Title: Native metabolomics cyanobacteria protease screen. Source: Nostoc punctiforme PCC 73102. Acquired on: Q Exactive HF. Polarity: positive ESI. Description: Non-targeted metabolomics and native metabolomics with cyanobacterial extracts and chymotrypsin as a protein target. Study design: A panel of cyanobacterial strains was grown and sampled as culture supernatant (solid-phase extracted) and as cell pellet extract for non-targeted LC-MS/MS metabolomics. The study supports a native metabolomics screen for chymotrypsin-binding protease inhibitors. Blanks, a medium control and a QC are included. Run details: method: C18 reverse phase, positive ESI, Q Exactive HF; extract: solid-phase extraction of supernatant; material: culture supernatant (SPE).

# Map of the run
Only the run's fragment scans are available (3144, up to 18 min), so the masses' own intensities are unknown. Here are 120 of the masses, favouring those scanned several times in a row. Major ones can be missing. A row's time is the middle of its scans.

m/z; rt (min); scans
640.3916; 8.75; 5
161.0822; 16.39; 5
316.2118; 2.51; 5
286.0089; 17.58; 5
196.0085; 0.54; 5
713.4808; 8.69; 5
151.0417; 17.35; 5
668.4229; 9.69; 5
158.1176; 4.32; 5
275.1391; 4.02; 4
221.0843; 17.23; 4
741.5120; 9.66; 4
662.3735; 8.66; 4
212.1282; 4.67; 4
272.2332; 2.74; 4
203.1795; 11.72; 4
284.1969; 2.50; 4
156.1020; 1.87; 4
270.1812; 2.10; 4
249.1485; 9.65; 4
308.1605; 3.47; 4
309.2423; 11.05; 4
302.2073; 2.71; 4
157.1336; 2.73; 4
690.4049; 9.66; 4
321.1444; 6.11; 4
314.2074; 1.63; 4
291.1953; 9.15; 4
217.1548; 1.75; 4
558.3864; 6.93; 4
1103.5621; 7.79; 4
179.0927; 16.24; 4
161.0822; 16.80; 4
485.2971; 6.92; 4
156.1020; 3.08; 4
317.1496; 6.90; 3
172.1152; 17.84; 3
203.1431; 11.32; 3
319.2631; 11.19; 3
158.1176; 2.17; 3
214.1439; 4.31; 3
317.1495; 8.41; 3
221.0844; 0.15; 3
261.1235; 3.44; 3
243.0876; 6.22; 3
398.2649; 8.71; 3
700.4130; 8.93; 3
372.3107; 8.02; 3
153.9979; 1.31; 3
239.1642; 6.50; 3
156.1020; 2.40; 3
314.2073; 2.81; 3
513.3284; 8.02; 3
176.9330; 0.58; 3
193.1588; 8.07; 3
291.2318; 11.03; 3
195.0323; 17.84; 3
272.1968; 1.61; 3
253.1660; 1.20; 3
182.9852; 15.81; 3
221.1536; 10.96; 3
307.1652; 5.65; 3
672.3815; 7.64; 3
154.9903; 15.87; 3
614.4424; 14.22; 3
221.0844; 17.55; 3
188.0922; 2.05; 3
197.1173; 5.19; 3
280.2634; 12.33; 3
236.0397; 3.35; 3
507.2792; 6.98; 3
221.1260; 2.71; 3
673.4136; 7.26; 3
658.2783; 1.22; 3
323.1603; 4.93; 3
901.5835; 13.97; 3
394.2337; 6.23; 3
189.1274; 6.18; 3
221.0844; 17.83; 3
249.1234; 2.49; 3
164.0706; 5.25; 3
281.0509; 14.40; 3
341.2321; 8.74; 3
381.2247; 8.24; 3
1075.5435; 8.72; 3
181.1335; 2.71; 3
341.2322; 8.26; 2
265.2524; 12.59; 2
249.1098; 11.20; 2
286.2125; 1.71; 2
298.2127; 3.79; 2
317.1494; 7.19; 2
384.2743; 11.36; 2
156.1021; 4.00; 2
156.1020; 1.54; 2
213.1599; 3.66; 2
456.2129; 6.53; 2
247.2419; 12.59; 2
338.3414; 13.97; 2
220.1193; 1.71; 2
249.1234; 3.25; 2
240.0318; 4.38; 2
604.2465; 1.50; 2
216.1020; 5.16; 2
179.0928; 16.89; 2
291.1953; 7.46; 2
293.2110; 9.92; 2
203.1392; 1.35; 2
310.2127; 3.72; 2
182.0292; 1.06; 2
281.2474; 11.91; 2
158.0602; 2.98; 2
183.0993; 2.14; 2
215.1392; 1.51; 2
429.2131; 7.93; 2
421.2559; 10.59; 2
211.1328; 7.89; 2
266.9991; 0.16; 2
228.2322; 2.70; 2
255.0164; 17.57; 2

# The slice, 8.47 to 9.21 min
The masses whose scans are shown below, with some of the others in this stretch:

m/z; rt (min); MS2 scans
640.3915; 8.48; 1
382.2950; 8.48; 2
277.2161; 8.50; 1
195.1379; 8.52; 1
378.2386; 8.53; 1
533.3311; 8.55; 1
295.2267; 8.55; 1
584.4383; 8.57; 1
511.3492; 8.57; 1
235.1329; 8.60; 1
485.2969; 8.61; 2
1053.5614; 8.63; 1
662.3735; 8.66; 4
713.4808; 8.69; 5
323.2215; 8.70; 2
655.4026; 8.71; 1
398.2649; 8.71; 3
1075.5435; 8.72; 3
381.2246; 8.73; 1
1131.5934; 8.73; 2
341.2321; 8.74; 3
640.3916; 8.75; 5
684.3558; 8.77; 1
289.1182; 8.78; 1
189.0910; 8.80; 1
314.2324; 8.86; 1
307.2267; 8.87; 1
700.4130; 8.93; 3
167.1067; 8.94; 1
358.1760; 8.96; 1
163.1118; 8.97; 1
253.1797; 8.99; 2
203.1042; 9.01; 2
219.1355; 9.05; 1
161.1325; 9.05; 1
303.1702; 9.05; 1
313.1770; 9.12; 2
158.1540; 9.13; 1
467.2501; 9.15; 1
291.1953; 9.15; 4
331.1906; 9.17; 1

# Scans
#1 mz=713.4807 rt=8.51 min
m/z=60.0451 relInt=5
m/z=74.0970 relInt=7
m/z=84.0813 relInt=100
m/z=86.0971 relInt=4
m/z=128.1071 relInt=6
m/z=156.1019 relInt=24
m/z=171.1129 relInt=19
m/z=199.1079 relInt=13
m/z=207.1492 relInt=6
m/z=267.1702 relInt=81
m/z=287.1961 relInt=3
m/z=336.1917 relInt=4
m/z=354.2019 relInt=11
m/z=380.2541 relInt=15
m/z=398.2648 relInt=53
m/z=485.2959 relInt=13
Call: By mass alone: 171.1129 C8H15N2O2+, 156.1019 C8H14NO2+, 128.1071 C7H14NO+, 84.0813 C5H10N+, 74.0970 C4H12N+. Candidate ion formulas, none certain: C35H65N6O9+ 0.17.

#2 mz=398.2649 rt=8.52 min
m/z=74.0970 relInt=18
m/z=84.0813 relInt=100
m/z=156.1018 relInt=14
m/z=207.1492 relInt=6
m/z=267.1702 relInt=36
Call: Ion formula probably C20H36N3O5+.
Annotated peaks: 74.0970: C4H12N+; 84.0813: C5H10N+; 156.1018: C8H14NO2+; 207.1492: C12H19N2O+; 267.1702: C14H23N2O3+

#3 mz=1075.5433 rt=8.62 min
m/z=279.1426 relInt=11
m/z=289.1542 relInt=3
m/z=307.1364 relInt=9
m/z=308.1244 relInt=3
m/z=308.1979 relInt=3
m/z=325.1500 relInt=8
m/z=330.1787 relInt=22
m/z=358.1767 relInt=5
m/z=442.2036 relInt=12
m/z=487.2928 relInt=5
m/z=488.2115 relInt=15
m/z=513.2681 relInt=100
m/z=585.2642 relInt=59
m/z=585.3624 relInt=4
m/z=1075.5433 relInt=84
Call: Ion formula probably C51H76N10NaO14+.
Structure candidates for C51H76N10O14 [M+Na]+, most likely first: Nostopeptolide 1052, CCC(C)C(NC(C)=O)C(=O)NC1COC(=O)C2CCCN2C(=O)C(Cc2ccc(O)cc2)NC(=O)C(CC(N)=O)NC(=O)CNC(=O)C(CC(C)C)NC(=O)CC(=O)C(CC(C)C)NC(=O)C2CC(C)CN2C1=O, p=12%; none of these, p=88%

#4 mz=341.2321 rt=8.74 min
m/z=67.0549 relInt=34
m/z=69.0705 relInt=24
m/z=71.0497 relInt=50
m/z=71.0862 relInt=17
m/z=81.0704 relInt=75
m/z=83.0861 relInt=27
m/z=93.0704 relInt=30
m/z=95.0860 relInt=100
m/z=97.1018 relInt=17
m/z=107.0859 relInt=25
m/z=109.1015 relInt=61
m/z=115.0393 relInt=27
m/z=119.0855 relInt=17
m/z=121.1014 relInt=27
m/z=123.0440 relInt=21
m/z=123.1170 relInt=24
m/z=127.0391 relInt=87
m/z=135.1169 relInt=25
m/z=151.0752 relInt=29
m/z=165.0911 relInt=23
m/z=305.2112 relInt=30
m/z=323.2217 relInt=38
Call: Composition C19H33O5+; not identified further.
Annotated peaks: 67.0549: C5H7+; 69.0705: C5H9+; 71.0497: C4H7O+; 71.0862: C5H11+; 81.0704: C6H9+; 83.0861: C6H11+; 93.0704: C7H9+; 95.0860: C7H11+; 97.1018: C7H13+; 107.0859: C8H11+; 109.1015: C8H13+; 115.0393: C5H7O3+; 119.0855: C9H11+; 121.1014: C9H13+; 123.0440: C7H7O2+; 123.1170: C9H15+; 127.0391: C6H7O3+; 135.1169: C10H15+; 151.0752: C9H11O2+; 165.0911: C10H13O2+; 305.2112: C19H29O3+; 323.2217: C19H31O4+

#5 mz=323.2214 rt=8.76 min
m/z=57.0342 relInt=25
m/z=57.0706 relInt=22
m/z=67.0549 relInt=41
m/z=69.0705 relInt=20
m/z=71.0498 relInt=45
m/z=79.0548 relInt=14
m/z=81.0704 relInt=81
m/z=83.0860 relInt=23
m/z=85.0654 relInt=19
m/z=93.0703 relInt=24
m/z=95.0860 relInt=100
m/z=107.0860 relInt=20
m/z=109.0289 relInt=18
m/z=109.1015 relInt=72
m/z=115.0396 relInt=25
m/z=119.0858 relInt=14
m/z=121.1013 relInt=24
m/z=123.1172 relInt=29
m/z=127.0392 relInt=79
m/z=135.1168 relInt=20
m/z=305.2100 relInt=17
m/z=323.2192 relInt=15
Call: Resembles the [M+H-H2O]+ spectrum of FA 18:2;O (m/z 279.2319); the precursor differs by +CO2. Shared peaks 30, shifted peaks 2. That gives C19H31O4+. Likely change: a carboxyl group added. The scaffold is a hypothesis.
Annotated peaks: 57.0706: C4H9+; 67.0549: C5H7+; 69.0705: C5H9+; 71.0498: C4H7O+; 79.0548: C6H7+; 81.0704: C6H9+; 83.0860: C6H11+; 85.0654: C5H9O+; 93.0703: C7H9+; 95.0860: C7H11+; 107.0860: C8H11+; 109.1015: C8H13+; 115.0396: C5H7O3+; 119.0858: C9H11+; 121.1013: C9H13+; 123.1172: C9H15+; 127.0392: C6H7O3+; 135.1168: C10H15+; 323.2192: C19H31O4+ (precursor)

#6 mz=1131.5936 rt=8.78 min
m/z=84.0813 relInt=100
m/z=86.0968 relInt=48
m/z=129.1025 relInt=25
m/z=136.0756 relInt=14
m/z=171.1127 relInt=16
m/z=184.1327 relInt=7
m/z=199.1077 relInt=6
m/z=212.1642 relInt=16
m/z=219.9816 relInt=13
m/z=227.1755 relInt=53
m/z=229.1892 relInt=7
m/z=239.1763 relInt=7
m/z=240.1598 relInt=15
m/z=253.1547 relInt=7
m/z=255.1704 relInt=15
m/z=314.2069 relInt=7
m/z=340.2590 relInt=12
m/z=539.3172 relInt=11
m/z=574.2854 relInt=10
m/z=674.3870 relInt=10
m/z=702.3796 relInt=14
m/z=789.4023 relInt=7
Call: By mass alone: 171.1127 C8H15N2O2+, 136.0756 C8H10NO+, 129.1025 C6H13N2O+, 86.0968 C5H12N+, 84.0813 C5H10N+.

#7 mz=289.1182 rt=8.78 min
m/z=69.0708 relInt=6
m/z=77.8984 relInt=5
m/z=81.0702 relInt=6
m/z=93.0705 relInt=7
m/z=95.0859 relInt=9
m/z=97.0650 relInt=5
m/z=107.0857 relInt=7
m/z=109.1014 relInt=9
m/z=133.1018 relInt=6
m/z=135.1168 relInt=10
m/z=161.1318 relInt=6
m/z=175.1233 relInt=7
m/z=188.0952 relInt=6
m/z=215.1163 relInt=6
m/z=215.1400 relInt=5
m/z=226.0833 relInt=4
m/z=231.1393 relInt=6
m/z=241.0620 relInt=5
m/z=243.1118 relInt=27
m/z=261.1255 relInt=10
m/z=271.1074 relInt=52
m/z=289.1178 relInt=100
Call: Tentatively Apaziquone, Cn1c(C=CCO)c(CO)c2c1C(=O)C=C(N1CC1)C2=O (C15H16N2O4, [M+H]+).
Structure candidates for C15H16N2O4 [M+H]+, most likely first: Apaziquone, Cn1c(C=CCO)c(CO)c2c1C(=O)C=C(N1CC1)C2=O, p=51%; none of these, p=49%
Annotated peaks: 69.0708: C5H9+; 81.0702: C6H9+; 93.0705: C7H9+; 95.0859: C7H11+; 97.0650: C6H9O+; 107.0857: C8H11+; 109.1014: C8H13+; 133.1018: C10H13+; 175.1233: C11H15N2+; 188.0952: C11H12N2O+•; 241.0620: C13H9N2O3+; 271.1074: C15H15N2O3+; 289.1178: C15H17N2O4+ (precursor)

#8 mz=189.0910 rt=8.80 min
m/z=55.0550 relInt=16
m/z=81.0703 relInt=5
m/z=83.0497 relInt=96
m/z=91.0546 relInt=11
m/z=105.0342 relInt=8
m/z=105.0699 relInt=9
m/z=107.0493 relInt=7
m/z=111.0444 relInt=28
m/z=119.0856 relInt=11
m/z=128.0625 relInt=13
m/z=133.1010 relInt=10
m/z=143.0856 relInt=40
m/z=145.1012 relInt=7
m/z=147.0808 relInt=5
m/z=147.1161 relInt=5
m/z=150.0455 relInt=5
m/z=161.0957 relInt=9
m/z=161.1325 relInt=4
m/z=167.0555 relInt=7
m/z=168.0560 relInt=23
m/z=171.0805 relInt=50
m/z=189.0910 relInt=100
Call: Composition C12H13O2+; not identified further.
Annotated peaks: 55.0550: C4H7+; 81.0703: C6H9+; 83.0497: C5H7O+; 91.0546: C7H7+; 105.0342: C7H5O+; 105.0699: C8H9+; 107.0493: C7H7O+; 111.0444: C6H7O2+; 119.0856: C9H11+; 128.0625: C10H8+•; 133.1010: C10H13+; 143.0856: C11H11+; 145.1012: C11H13+; 147.0808: C10H11O+; 161.0957: C11H13O+; 171.0805: C12H11O+; 189.0910: C12H13O2+ (precursor)

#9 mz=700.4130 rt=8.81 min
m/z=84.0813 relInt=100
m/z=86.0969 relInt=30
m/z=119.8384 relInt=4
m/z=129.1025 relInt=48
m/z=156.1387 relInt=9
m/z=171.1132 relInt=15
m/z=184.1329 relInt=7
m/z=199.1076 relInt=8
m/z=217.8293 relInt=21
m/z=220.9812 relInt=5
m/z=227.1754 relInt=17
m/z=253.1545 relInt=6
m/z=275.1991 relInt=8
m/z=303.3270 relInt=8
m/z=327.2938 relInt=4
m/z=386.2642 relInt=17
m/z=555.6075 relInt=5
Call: By mass alone: 171.1132 C8H15N2O2+, 156.1387 C9H18NO+, 129.1025 C6H13N2O+, 86.0969 C5H12N+, 84.0813 C5H10N+.

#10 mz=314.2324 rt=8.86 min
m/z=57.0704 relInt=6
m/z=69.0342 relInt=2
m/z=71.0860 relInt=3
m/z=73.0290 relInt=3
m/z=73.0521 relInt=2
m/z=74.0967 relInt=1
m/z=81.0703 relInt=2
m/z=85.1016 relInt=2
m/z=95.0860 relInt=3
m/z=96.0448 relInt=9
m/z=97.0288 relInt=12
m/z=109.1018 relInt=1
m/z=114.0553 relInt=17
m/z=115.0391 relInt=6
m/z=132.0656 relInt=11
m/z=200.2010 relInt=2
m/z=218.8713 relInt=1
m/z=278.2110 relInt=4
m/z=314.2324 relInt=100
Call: Composition C17H32NO4+; not identified further.
Annotated peaks: 57.0704: C4H9+; 69.0342: C4H5O+; 71.0860: C5H11+; 73.0290: C3H5O2+; 74.0967: C4H12N+; 81.0703: C6H9+; 85.1016: C6H13+; 95.0860: C7H11+; 96.0448: C5H6NO+; 97.0288: C5H5O2+; 109.1018: C8H13+; 114.0553: C5H8NO2+; 115.0391: C5H7O3+; 132.0656: C5H10NO3+; 200.2010: C12H26NO+; 314.2324: C17H32NO4+ (precursor)

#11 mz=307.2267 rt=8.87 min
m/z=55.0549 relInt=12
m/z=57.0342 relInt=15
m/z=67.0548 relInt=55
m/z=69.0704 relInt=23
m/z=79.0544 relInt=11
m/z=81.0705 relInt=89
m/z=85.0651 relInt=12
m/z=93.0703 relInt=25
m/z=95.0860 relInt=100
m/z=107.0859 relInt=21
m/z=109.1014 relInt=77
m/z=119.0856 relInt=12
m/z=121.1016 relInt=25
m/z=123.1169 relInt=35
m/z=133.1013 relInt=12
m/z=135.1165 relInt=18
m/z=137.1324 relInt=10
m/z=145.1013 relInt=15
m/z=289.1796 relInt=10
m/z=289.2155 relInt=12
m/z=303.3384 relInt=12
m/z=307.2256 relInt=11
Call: Composition C19H31O3+; not identified further.
Annotated peaks: 55.0549: C4H7+; 57.0342: C3H5O+; 67.0548: C5H7+; 69.0704: C5H9+; 79.0544: C6H7+; 81.0705: C6H9+; 85.0651: C5H9O+; 93.0703: C7H9+; 95.0860: C7H11+; 107.0859: C8H11+; 109.1014: C8H13+; 119.0856: C9H11+; 121.1016: C9H13+; 123.1169: C9H15+; 133.1013: C10H13+; 135.1165: C10H15+; 137.1324: C10H17+; 145.1013: C11H13+; 307.2256: C19H31O3+ (precursor)

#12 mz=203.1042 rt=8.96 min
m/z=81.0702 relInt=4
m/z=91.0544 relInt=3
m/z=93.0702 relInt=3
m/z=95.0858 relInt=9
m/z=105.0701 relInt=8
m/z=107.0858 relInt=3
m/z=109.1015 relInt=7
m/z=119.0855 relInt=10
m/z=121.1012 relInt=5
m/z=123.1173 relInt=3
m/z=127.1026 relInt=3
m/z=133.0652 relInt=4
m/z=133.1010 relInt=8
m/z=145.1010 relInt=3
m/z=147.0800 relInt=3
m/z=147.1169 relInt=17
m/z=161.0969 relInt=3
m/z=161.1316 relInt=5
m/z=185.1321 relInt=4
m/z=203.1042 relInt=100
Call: Composition C11H16NaO2+; not identified further.
Annotated peaks: 81.0702: C6H9+; 91.0544: C7H7+; 93.0702: C7H9+; 95.0858: C7H11+; 105.0701: C8H9+; 107.0858: C8H11+; 109.1015: C8H13+; 119.0855: C9H11+; 121.1012: C9H13+; 123.1173: C9H15+; 133.0652: C9H9O+; 133.1010: C10H13+; 145.1010: C11H13+; 147.0800: C10H11O+; 161.0969: C11H13O+; 203.1042: C11H16NaO2+ (precursor)

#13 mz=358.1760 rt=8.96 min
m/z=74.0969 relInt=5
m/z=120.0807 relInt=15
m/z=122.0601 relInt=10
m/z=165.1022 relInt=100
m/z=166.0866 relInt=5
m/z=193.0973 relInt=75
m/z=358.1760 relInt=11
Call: Ion formula probably C19H24N3O4+.
Annotated peaks: 74.0969: C4H12N+; 120.0807: C8H10N+; 122.0601: C7H8NO+; 165.1022: C9H13N2O+; 166.0866: C9H12NO2+; 193.0973: C10H13N2O2+; 358.1760: C19H24N3O4+ (precursor)

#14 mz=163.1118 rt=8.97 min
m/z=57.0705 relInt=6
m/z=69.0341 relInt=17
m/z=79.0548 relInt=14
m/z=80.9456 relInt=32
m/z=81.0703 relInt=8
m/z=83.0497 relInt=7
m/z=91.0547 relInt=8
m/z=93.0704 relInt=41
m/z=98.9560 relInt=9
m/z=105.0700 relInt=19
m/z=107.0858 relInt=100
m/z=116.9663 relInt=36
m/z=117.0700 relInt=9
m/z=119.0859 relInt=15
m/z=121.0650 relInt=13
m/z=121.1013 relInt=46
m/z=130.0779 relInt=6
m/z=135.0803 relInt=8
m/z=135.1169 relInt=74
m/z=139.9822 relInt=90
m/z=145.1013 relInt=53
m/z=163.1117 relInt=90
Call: Composition C11H15O+; not identified further.
Annotated peaks: 57.0705: C4H9+; 69.0341: C4H5O+; 79.0548: C6H7+; 81.0703: C6H9+; 83.0497: C5H7O+; 91.0547: C7H7+; 93.0704: C7H9+; 105.0700: C8H9+; 107.0858: C8H11+; 117.0700: C9H9+; 119.0859: C9H11+; 121.0650: C8H9O+; 121.1013: C9H13+; 135.0803: C9H11O+; 135.1169: C10H15+; 145.1013: C11H13+; 163.1117: C11H15O+ (precursor)

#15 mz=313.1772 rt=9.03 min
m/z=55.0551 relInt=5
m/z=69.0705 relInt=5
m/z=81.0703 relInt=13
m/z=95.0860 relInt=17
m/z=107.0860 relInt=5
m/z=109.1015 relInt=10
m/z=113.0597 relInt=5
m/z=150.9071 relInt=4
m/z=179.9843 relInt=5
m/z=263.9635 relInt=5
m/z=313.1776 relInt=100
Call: Composition C18H26NaO3+; not identified further. Another ion of the same compound would help confirm this.
Annotated peaks: 55.0551: C4H7+; 69.0705: C5H9+; 81.0703: C6H9+; 95.0860: C7H11+; 107.0860: C8H11+; 109.1015: C8H13+; 113.0597: C6H9O2+; 313.1776: C18H26NaO3+ (precursor)

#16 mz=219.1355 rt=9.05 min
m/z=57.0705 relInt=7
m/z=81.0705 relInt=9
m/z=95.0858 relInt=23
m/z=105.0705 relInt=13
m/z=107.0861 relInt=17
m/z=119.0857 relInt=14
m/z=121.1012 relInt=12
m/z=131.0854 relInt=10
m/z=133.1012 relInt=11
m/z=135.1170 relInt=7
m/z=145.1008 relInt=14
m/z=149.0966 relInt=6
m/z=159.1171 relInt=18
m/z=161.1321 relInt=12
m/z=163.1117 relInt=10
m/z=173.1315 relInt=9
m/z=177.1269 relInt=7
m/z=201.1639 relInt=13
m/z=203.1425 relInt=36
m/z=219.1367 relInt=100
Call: Mass differences fit CH2O2 to 173.1315. By mass alone: 163.1117 C11H15O+, 149.0966 C10H13O+, 135.1170 C10H15+, 121.1012 C9H13+, 107.0861 C8H11+, 95.0858 C7H11+, 81.0705 C6H9+.

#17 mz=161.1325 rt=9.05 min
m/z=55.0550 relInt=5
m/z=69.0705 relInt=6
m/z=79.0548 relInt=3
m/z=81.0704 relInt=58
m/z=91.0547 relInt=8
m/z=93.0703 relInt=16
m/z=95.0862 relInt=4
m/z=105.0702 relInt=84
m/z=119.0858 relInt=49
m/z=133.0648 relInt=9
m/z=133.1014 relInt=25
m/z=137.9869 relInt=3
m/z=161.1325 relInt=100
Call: Composition C12H17+; not identified further.
Annotated peaks: 55.0550: C4H7+; 69.0705: C5H9+; 79.0548: C6H7+; 81.0704: C6H9+; 91.0547: C7H7+; 93.0703: C7H9+; 95.0862: C7H11+; 105.0702: C8H9+; 119.0858: C9H11+; 133.1014: C10H13+; 161.1325: C12H17+ (precursor)

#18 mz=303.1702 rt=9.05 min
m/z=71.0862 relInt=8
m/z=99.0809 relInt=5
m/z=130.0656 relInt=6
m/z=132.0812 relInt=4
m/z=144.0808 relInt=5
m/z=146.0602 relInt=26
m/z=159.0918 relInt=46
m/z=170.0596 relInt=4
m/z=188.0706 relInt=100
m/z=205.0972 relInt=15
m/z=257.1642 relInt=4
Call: Likely formula C17H22N2O3 ([M+H]+, ion C17H23N2O3+).
Structure candidates for C17H22N2O3 [M+H]+, most likely first: 2-(hexanoylamino)-3-(1H-indol-3-yl)propanoic acid, CCCCCC(=O)NC(Cc1c[nH]c2ccccc12)C(=O)O (in silico), p=9%; 3-(1H-indol-3-yl)-2-(3-methylpentanoylamino)propanoic acid, CCC(C)CC(=O)NC(Cc1c[nH]c2ccccc12)C(=O)O, p=8%; CC(C)C(C)C(=O)NC(Cc1c[nH]c2ccccc12)C(=O)O, p=7%; none of these, p=76%
Annotated peaks: 71.0862: C5H11+; 99.0809: C6H11O+; 130.0656: C9H8N+; 144.0808: C10H10N+; 146.0602: C9H8NO+; 159.0918: C10H11N2+; 188.0706: C11H10NO2+; 205.0972: C11H13N2O2+

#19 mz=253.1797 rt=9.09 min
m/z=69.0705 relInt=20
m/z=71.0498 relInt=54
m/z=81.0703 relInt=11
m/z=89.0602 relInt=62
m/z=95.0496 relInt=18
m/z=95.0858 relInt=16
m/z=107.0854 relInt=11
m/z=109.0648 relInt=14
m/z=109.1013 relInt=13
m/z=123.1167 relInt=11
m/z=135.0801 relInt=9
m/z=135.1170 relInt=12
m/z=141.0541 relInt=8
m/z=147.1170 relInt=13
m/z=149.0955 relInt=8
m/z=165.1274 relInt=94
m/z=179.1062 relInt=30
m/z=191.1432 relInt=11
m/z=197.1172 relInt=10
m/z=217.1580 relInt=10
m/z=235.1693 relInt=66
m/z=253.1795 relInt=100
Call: Likely formula C15H24O3 ([M+H]+, ion C15H25O3+).
Annotated peaks: 69.0705: C5H9+; 71.0498: C4H7O+; 81.0703: C6H9+; 95.0496: C6H7O+; 95.0858: C7H11+; 107.0854: C8H11+; 109.0648: C7H9O+; 109.1013: C8H13+; 123.1167: C9H15+; 135.0801: C9H11O+; 135.1170: C10H15+; 141.0541: C7H9O3+; 147.1170: C11H15+; 149.0955: C10H13O+; 165.1274: C11H17O+; 179.1062: C11H15O2+; 191.1432: C13H19O+; 197.1172: C11H17O3+; 235.1693: C15H23O2+; 253.1795: C15H25O3+ (precursor)

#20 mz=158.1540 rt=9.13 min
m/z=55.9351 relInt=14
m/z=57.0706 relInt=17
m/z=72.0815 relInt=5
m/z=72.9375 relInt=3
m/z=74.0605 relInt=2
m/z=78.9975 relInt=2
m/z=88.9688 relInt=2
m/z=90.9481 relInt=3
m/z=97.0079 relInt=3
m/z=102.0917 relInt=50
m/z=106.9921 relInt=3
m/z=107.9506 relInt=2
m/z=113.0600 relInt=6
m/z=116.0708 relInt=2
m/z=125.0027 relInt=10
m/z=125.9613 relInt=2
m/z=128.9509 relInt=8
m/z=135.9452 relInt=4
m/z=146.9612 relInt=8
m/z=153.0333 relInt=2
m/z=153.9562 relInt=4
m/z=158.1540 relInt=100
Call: Likely formula C9H19NO ([M+H]+, ion C9H20NO+).
Structure candidates for C9H19NO [M+H]+, most likely first: 3-methyl-N-(2-methylpropyl)butanamide, CC(C)CNC(=O)CC(C)C, p=6%; N-(2-methylpropyl)pentanamide, CCCCC(=O)NCC(C)C, p=6%; N,N-dibutylformamide, CCCCN(C=O)CCCC, p=5%; none of these, p=83%
Annotated peaks: 57.0706: C4H9+; 72.0815: C4H10N+; 102.0917: C5H12NO+; 158.1540: C9H20NO+ (precursor)

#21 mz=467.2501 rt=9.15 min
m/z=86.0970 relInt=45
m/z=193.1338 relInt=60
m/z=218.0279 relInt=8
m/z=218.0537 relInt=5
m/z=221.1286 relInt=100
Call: By mass alone: 86.0970 C5H12N+. Candidate ion formulas, none certain: C22H35N4O7+ 0.16.

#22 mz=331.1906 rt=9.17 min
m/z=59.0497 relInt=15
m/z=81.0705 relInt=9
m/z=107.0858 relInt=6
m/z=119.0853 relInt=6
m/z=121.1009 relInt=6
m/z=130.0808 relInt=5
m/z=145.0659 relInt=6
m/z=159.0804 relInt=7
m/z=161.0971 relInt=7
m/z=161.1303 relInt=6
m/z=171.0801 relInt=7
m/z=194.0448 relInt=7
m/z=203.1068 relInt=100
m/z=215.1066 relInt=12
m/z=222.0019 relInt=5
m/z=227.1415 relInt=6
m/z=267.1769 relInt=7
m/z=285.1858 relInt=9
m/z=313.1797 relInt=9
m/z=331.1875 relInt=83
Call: Candidate ion formulas, none certain: C20H27O4+ 0.94. The first would be C20H26O4 as [M+H]+. If C20H27O4+: peaks explained: 313.1797 C20H25O3+, 285.1858 C19H25O2+, 215.1066 C14H15O2+, 203.1068 C13H15O2+, 171.0801 C12H11O+, 161.0971 C11H13O+, 159.0804 C11H11O+, 145.0659 C10H9O+, 121.1009 C9H13+, 119.0853 C9H11+, 107.0858 C8H11+, 81.0705 C6H9+, 59.0497 C3H7O+.

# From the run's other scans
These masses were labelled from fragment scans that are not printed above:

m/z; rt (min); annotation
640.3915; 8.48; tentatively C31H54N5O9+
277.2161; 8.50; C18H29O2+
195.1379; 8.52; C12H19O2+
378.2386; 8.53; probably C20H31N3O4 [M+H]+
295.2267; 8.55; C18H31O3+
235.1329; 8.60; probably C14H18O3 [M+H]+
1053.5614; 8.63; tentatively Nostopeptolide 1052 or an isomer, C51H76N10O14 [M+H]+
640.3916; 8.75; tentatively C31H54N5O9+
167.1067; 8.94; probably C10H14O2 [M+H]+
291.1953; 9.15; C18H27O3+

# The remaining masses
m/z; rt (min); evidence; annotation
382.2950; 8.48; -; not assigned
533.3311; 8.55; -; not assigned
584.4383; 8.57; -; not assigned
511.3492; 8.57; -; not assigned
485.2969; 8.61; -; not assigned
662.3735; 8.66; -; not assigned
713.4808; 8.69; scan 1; not assigned
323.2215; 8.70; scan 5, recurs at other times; C19H31O4+ (perhaps background, or a peak's tail)
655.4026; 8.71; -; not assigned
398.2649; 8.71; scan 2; tentatively C20H36N3O5+
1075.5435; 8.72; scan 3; tentatively C51H76N10NaO14+
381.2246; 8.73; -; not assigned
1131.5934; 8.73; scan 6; not assigned
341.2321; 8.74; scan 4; C19H33O5+
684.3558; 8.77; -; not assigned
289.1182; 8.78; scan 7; tentatively Apaziquone, C15H16N2O4 [M+H]+
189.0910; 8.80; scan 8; C12H13O2+
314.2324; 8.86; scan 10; C17H32NO4+
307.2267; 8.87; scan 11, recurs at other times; C19H31O3+ (perhaps background, or a peak's tail)
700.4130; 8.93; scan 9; not assigned
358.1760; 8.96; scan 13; tentatively C19H24N3O4+
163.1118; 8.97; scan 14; C11H15O+
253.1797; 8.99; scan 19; probably C15H24O3 [M+H]+
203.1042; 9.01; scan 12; C11H16NaO2+
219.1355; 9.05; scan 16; not assigned
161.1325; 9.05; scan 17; C12H17+
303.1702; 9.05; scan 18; probably C17H22N2O3 [M+H]+
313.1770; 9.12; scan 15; probably C18H26NaO3+
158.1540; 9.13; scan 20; probably C9H19NO [M+H]+
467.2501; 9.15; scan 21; not assigned
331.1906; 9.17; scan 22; not assigned